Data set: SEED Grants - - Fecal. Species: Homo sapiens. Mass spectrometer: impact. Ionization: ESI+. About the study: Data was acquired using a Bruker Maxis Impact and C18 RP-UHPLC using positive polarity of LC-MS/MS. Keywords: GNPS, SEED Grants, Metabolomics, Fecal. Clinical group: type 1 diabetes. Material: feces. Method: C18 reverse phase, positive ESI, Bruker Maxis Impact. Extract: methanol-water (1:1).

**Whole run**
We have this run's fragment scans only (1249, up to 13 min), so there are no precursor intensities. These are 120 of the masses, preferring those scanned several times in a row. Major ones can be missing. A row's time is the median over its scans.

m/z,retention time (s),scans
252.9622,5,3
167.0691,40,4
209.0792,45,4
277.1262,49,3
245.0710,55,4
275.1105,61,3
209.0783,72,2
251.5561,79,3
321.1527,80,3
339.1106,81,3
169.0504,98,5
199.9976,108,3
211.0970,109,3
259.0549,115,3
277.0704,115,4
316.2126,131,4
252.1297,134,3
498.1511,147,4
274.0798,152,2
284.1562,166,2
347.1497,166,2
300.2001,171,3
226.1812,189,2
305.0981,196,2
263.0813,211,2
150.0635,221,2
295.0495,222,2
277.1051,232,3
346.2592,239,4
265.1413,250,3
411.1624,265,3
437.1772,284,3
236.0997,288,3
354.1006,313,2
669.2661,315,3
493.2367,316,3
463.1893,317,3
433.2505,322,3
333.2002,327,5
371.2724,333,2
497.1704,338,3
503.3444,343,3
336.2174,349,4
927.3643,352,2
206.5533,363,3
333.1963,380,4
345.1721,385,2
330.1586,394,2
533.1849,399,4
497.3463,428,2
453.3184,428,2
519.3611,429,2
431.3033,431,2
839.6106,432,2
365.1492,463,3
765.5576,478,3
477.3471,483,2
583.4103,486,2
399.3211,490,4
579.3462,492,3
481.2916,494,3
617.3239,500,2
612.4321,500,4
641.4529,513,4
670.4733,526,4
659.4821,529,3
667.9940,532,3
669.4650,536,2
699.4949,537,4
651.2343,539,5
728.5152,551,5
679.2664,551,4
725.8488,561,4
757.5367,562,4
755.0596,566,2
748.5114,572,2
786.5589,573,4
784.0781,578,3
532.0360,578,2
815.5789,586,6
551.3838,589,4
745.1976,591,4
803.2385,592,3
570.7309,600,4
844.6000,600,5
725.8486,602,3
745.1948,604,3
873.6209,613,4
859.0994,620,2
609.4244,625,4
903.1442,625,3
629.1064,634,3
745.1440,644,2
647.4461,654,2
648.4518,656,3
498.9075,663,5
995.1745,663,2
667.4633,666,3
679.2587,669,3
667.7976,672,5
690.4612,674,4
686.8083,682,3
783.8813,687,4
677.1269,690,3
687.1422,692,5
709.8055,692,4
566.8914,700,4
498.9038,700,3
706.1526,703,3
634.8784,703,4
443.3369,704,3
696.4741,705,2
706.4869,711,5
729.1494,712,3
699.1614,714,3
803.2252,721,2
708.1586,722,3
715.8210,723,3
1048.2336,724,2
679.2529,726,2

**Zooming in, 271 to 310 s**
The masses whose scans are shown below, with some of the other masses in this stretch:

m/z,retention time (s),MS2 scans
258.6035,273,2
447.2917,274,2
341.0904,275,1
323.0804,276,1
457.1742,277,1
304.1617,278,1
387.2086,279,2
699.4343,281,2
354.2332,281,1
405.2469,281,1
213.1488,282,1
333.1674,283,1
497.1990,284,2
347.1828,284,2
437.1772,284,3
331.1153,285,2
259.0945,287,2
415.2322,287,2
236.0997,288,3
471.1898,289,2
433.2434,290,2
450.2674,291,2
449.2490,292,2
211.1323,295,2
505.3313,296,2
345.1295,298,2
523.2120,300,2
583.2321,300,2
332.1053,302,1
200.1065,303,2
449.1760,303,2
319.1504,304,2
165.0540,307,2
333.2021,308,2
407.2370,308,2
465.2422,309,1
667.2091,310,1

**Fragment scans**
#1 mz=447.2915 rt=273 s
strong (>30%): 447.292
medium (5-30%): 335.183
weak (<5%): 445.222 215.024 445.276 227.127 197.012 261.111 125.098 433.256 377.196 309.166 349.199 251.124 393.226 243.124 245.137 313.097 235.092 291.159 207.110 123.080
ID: Unassigned.

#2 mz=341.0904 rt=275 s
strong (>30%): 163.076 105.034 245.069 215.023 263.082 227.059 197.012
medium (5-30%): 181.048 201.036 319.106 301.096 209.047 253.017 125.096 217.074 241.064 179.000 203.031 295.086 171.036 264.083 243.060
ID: Neutral losses: CH2O2 to 295.086, C5H8O4 to 209.047.

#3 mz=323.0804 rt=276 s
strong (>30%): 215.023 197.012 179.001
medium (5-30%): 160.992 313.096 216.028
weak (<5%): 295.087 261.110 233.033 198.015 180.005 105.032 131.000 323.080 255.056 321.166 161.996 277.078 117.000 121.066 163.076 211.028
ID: Reads as metal adduct ion.

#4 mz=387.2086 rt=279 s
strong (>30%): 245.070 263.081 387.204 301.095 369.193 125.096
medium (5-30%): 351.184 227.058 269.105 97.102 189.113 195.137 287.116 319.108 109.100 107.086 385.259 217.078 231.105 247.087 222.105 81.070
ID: Neutral losses: 2 H2O to 351.184. Small ions: 97.102 C7H13+. Ranked ion formulas (unconfirmed): C25H27N2O2+ 0.31.

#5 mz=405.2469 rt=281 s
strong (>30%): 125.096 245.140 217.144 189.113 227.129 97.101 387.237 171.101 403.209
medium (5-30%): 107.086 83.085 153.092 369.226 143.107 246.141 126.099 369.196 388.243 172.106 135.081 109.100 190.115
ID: Tentative composition C20H37O8+.
Peak assignments: 83.085: C6H11+; 97.101: C7H13+; 107.086: C8H11+; 109.100: C8H13+; 125.096: C8H13O+; 135.081: C9H11O+; 143.107: C8H15O2+; 153.092: C9H13O2+; 171.101: C9H15O3+; 189.113: C9H17O4+; 217.144: C11H21O4+ (loss of C9H16O4); 227.129: C12H19O4+ (loss of C8H18O4); 245.140: C12H21O5+ (loss of C8H16O3); 369.226: C20H33O6+ (loss of 2 H2O); 387.237: C20H35O7+ (loss of H2O)

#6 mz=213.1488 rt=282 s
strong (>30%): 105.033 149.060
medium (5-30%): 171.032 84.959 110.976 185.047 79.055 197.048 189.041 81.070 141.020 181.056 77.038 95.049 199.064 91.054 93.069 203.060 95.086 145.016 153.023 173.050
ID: Tentative composition C12H21O3+.
Peak assignments: 77.038: C6H5+; 79.055: C6H7+ (loss of C6H14O3); 81.070: C6H9+ (loss of C6H12O3); 91.054: C7H7+; 93.069: C7H9+ (loss of C5H12O3); 95.049: C6H7O+ (loss of C6H14O2); 95.086: C7H11+ (loss of C5H10O3); 105.033: C7H5O+

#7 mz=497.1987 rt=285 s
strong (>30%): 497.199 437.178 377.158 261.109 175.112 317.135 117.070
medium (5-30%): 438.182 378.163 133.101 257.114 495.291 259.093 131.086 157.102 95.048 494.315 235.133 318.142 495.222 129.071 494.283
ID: Reads as metal adduct ion.

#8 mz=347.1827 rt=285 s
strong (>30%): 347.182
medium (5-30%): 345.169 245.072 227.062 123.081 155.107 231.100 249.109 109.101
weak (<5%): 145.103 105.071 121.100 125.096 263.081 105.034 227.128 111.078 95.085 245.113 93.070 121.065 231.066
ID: Tentative composition C20H27O5+. The call may need more than this one scan.
Peak assignments: 93.070: C7H9+; 95.085: C7H11+; 105.034: C7H5O+; 105.071: C8H9+; 109.101: C8H13+; 121.065: C8H9O+; 121.100: C9H13+; 123.081: C8H11O+; 125.096: C8H13O+; 145.103: C11H13+; 155.107: C9H15O2+ (loss of C11H12O3); 227.128: C12H19O4+ (loss of C8H8O); 231.066: C13H11O4+ (loss of C7H16O); 231.100: C14H15O3+ (loss of C6H12O2); 347.182: precursor

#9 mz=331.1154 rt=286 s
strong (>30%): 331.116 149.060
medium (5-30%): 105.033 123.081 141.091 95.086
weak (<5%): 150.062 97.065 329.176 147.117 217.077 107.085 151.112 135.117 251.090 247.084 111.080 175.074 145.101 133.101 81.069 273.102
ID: Ion C18H19O6+, likely [M+H]+ of C18H18O6; structure open. A better scan would help confirm this.
Peak assignments: 81.069: C6H9+; 95.086: C7H11+; 97.065: C6H9O+; 105.033: C7H5O+; 107.085: C8H11+; 111.080: C7H11O+; 123.081: C8H11O+; 133.101: C10H13+ (loss of C8H6O6); 135.117: C10H15+ (loss of C8H4O6); 141.091: C8H13O2+ (loss of C10H6O4); 145.101: C11H13+ (loss of C7H6O6); 147.117: C11H15+ (loss of C7H4O6); 149.060: C9H9O2+ (loss of C9H10O4); 151.112: C10H15O+ (loss of C8H4O5); 175.074: C11H11O2+ (loss of C7H8O4); 251.090: C13H15O5+ (loss of C5H4O); 331.116: precursor
Chance of each structure for C18H18O6 [M+H]+: 9% O=C(OCCOOCCOC(=O)c1ccccc1)c1ccccc1 (in silico); 3% O=C(OCCOCCOC(=O)c1ccccc1O)c1ccccc1 (in silico); 88% something else

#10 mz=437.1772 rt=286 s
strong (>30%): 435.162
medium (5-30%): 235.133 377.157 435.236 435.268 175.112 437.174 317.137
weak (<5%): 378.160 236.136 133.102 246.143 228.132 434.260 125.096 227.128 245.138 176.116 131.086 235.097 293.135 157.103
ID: Ion C20H30NaO9+, likely [M+Na]+ of C20H30O9; structure open.

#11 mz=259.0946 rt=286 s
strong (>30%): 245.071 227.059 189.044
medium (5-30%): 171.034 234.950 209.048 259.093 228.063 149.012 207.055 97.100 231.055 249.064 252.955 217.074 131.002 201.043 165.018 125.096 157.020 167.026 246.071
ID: Probably not a sample metabolite as such: iron adduct ion, FeC9H24O3Na+.

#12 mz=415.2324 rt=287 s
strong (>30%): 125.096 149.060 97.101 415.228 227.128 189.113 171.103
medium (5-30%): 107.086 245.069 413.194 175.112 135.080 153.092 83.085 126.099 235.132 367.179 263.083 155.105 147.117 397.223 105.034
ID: Tentative composition C21H35O8+. A better scan would help confirm this.
Peak assignments: 83.085: C6H11+; 97.101: C7H13+; 105.034: C7H5O+; 107.086: C8H11+; 125.096: C8H13O+; 135.080: C9H11O+; 147.117: C11H15+; 149.060: C9H9O2+; 153.092: C9H13O2+; 171.103: C9H15O3+; 175.112: C12H15O+; 189.113: C9H17O4+; 227.128: C12H19O4+ (loss of C9H16O4); 235.132: C14H19O3+ (loss of C7H16O5); 367.179: C19H27O7+; 397.223: C21H33O7+ (loss of H2O)

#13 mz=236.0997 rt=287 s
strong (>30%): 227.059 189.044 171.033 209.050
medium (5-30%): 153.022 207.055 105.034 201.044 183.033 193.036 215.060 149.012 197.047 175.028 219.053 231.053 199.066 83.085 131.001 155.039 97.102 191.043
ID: Small ions: 83.085 C6H11+.

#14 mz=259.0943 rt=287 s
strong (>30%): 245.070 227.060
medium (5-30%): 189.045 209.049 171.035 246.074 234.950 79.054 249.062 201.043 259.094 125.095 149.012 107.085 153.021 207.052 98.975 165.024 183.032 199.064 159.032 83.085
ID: Reads as metal adduct ion.

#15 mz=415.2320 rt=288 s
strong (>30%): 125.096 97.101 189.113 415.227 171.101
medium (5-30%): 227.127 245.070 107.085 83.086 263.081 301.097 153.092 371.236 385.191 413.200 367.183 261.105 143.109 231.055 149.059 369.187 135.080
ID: Tentative composition C21H35O8+.
Peak assignments: 83.086: C6H11+; 97.101: C7H13+; 107.085: C8H11+; 125.096: C8H13O+; 135.080: C9H11O+; 143.109: C8H15O2+; 149.059: C9H9O2+; 153.092: C9H13O2+; 171.101: C9H15O3+; 189.113: C9H17O4+; 227.127: C12H19O4+ (loss of C9H16O4); 385.191: C19H29O8+ (loss of C2H6)

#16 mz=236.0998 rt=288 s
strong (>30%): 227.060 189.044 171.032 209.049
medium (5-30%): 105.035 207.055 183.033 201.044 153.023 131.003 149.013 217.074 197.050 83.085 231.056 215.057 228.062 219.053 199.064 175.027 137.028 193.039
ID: Small ions: 83.085 C6H11+.

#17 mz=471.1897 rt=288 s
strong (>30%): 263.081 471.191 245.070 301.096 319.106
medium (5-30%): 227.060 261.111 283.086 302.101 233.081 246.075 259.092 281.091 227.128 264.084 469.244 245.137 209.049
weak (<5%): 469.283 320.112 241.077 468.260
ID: Ranked ion formulas (unconfirmed): C21H32N2O8P+ 0.15; C23H27N4O7+ 0.14.

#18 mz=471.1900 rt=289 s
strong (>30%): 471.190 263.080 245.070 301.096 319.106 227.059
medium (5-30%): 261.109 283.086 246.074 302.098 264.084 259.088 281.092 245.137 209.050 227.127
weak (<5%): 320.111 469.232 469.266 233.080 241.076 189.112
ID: Ranked ion formulas (unconfirmed): C21H32N2O8P+ 0.18; C23H27N4O7+ 0.09.

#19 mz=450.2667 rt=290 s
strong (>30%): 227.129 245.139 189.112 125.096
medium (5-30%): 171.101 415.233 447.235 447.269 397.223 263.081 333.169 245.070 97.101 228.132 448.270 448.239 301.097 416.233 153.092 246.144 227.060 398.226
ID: Tentative composition C21H40NO9+.
Peak assignments: 97.101: C7H13+; 125.096: C8H13O+; 153.092: C9H13O2+; 171.101: C9H15O3+; 189.112: C9H17O4+; 227.129: C12H19O4+; 245.139: C12H21O5+; 333.169: C19H25O5+; 397.223: C21H33O7+ (loss of 2 H2O + NH3); 415.233: C21H35O8+ (loss of H2O + NH3); 416.233: C20H34NO8+

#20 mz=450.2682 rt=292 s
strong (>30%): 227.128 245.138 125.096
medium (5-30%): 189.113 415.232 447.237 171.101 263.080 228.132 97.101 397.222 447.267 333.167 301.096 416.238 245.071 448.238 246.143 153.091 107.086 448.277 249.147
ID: Tentative composition C21H40NO9+.
Peak assignments: 97.101: C7H13+; 107.086: C8H11+; 125.096: C8H13O+; 153.091: C9H13O2+; 171.101: C9H15O3+; 189.113: C9H17O4+; 227.128: C12H19O4+; 245.138: C12H21O5+; 333.167: C19H25O5+; 397.222: C21H33O7+ (loss of 2 H2O + NH3); 415.232: C21H35O8+ (loss of H2O + NH3)

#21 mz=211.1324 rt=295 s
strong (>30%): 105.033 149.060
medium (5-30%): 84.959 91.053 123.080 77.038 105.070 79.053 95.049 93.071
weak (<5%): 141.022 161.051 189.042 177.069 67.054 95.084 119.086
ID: Ion C12H19O3+, likely [M+H]+ of C12H18O3; structure open.
Peak assignments: 67.054: C5H7+ (loss of C7H12O3); 77.038: C6H5+ (loss of C6H14O3); 79.053: C6H7+ (loss of C6H12O3); 91.053: C7H7+ (loss of C5H12O3); 93.071: C7H9+ (loss of C5H10O3); 95.049: C6H7O+ (loss of C6H12O2); 105.033: C7H5O+; 105.070: C8H9+ (loss of C4H10O3); 119.086: C9H11+ (loss of C3H8O3); 123.080: C8H11O+ (loss of C4H8O2); 149.060: C9H9O2+

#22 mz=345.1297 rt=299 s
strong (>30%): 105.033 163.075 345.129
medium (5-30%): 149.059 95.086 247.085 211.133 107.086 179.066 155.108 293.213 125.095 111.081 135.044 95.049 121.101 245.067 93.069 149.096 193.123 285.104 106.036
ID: Ranked ion formulas (unconfirmed): C14H21N2O8+ 0.23.

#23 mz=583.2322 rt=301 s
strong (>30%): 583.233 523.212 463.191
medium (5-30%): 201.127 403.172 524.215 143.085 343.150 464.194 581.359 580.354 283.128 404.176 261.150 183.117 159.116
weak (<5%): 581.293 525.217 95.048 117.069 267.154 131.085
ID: Ion C26H40NaO13+, likely [M+Na]+ of C26H40O13; structure open.
Peak assignments: 261.150: C16H21O3+; 283.128: C16H20NaO3+; 343.150: C18H24NaO5+; 403.172: C20H28NaO7+ (loss of C6H12O6); 463.191: C22H32NaO9+ (loss of C4H8O4); 523.212: C24H36NaO11+ (loss of C2H4O2); 583.233: precursor

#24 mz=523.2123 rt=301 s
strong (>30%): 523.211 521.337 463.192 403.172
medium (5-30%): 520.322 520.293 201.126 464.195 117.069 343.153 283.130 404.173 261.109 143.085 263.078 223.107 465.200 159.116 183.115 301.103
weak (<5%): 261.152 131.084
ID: Ion C24H36NaO11+, likely [M+Na]+ of C24H36O11; structure open. A better scan would help confirm this.
Peak assignments: 223.107: C14H16NaO+; 261.109: C13H18NaO4+; 263.078: C10H15O8+; 283.130: C16H20NaO3+; 301.103: C15H18NaO5+; 343.153: C18H24NaO5+ (loss of C6H12O6); 463.192: C22H32NaO9+ (loss of C2H4O2); 523.211: precursor

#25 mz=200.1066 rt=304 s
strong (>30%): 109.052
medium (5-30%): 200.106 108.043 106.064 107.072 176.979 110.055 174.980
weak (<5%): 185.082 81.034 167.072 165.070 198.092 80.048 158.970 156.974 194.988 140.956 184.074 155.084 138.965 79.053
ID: Tentatively 3-(4-methylanilino)phenol, Cc1ccc(Nc2cccc(O)c2)cc1 or a related isomer (C13H13NO, [M+H]+). Likely class: Benzene and substituted derivatives.
Peak assignments: 106.064: C7H8N+ (loss of C6H6O); 108.043: C6H6NO+ (loss of C7H8); 200.106: precursor

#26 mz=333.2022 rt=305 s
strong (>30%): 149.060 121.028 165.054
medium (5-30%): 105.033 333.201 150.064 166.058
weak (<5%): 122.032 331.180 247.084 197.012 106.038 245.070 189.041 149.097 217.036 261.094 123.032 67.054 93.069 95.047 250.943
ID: Tentative composition C18H30NaO4+. This ion alone may not settle the call.
Peak assignments: 149.060: C9H9O2+; 333.201: precursor

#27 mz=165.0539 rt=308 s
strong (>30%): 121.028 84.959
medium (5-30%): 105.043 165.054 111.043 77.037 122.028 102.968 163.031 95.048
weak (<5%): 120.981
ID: Tentative composition C9H9O3+.
Peak assignments: 77.037: C6H5+ (loss of C3H4O3); 95.048: C6H7O+ (loss of C3H2O2); 111.043: C6H7O2+ (loss of C3H2O); 121.028: C7H5O2+ (loss of C2H4O); 165.054: precursor

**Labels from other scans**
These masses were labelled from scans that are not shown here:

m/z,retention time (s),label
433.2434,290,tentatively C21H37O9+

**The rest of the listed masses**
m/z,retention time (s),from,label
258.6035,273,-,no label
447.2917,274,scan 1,no label
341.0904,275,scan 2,no label
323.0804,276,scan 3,probably a metal adduct ion
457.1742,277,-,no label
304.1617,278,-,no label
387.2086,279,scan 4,no label
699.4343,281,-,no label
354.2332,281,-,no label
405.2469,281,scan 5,tentatively C20H37O8+
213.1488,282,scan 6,tentatively C12H21O3+
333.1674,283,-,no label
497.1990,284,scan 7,probably a metal adduct ion
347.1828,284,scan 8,tentatively C20H27O5+
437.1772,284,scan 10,probably C20H30O9 [M+Na]+
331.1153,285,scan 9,probably C18H18O6 [M+H]+
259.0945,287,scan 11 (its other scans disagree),probably an iron adduct ion
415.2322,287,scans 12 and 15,tentatively C21H35O8+
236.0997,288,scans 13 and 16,no label
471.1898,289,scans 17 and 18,no label
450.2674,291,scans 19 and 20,tentatively C21H40NO9+
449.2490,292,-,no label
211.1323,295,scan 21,probably C12H18O3 [M+H]+
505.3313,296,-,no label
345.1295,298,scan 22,no label
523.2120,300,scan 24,probably C24H36O11 [M+Na]+
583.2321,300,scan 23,probably C26H40O13 [M+Na]+
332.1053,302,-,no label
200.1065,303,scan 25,"tentatively 3-(4-methylanilino)phenol or an isomer, C13H13NO [M+H]+"
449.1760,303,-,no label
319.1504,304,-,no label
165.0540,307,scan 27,tentatively C9H9O3+
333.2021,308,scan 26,tentatively C18H30NaO4+
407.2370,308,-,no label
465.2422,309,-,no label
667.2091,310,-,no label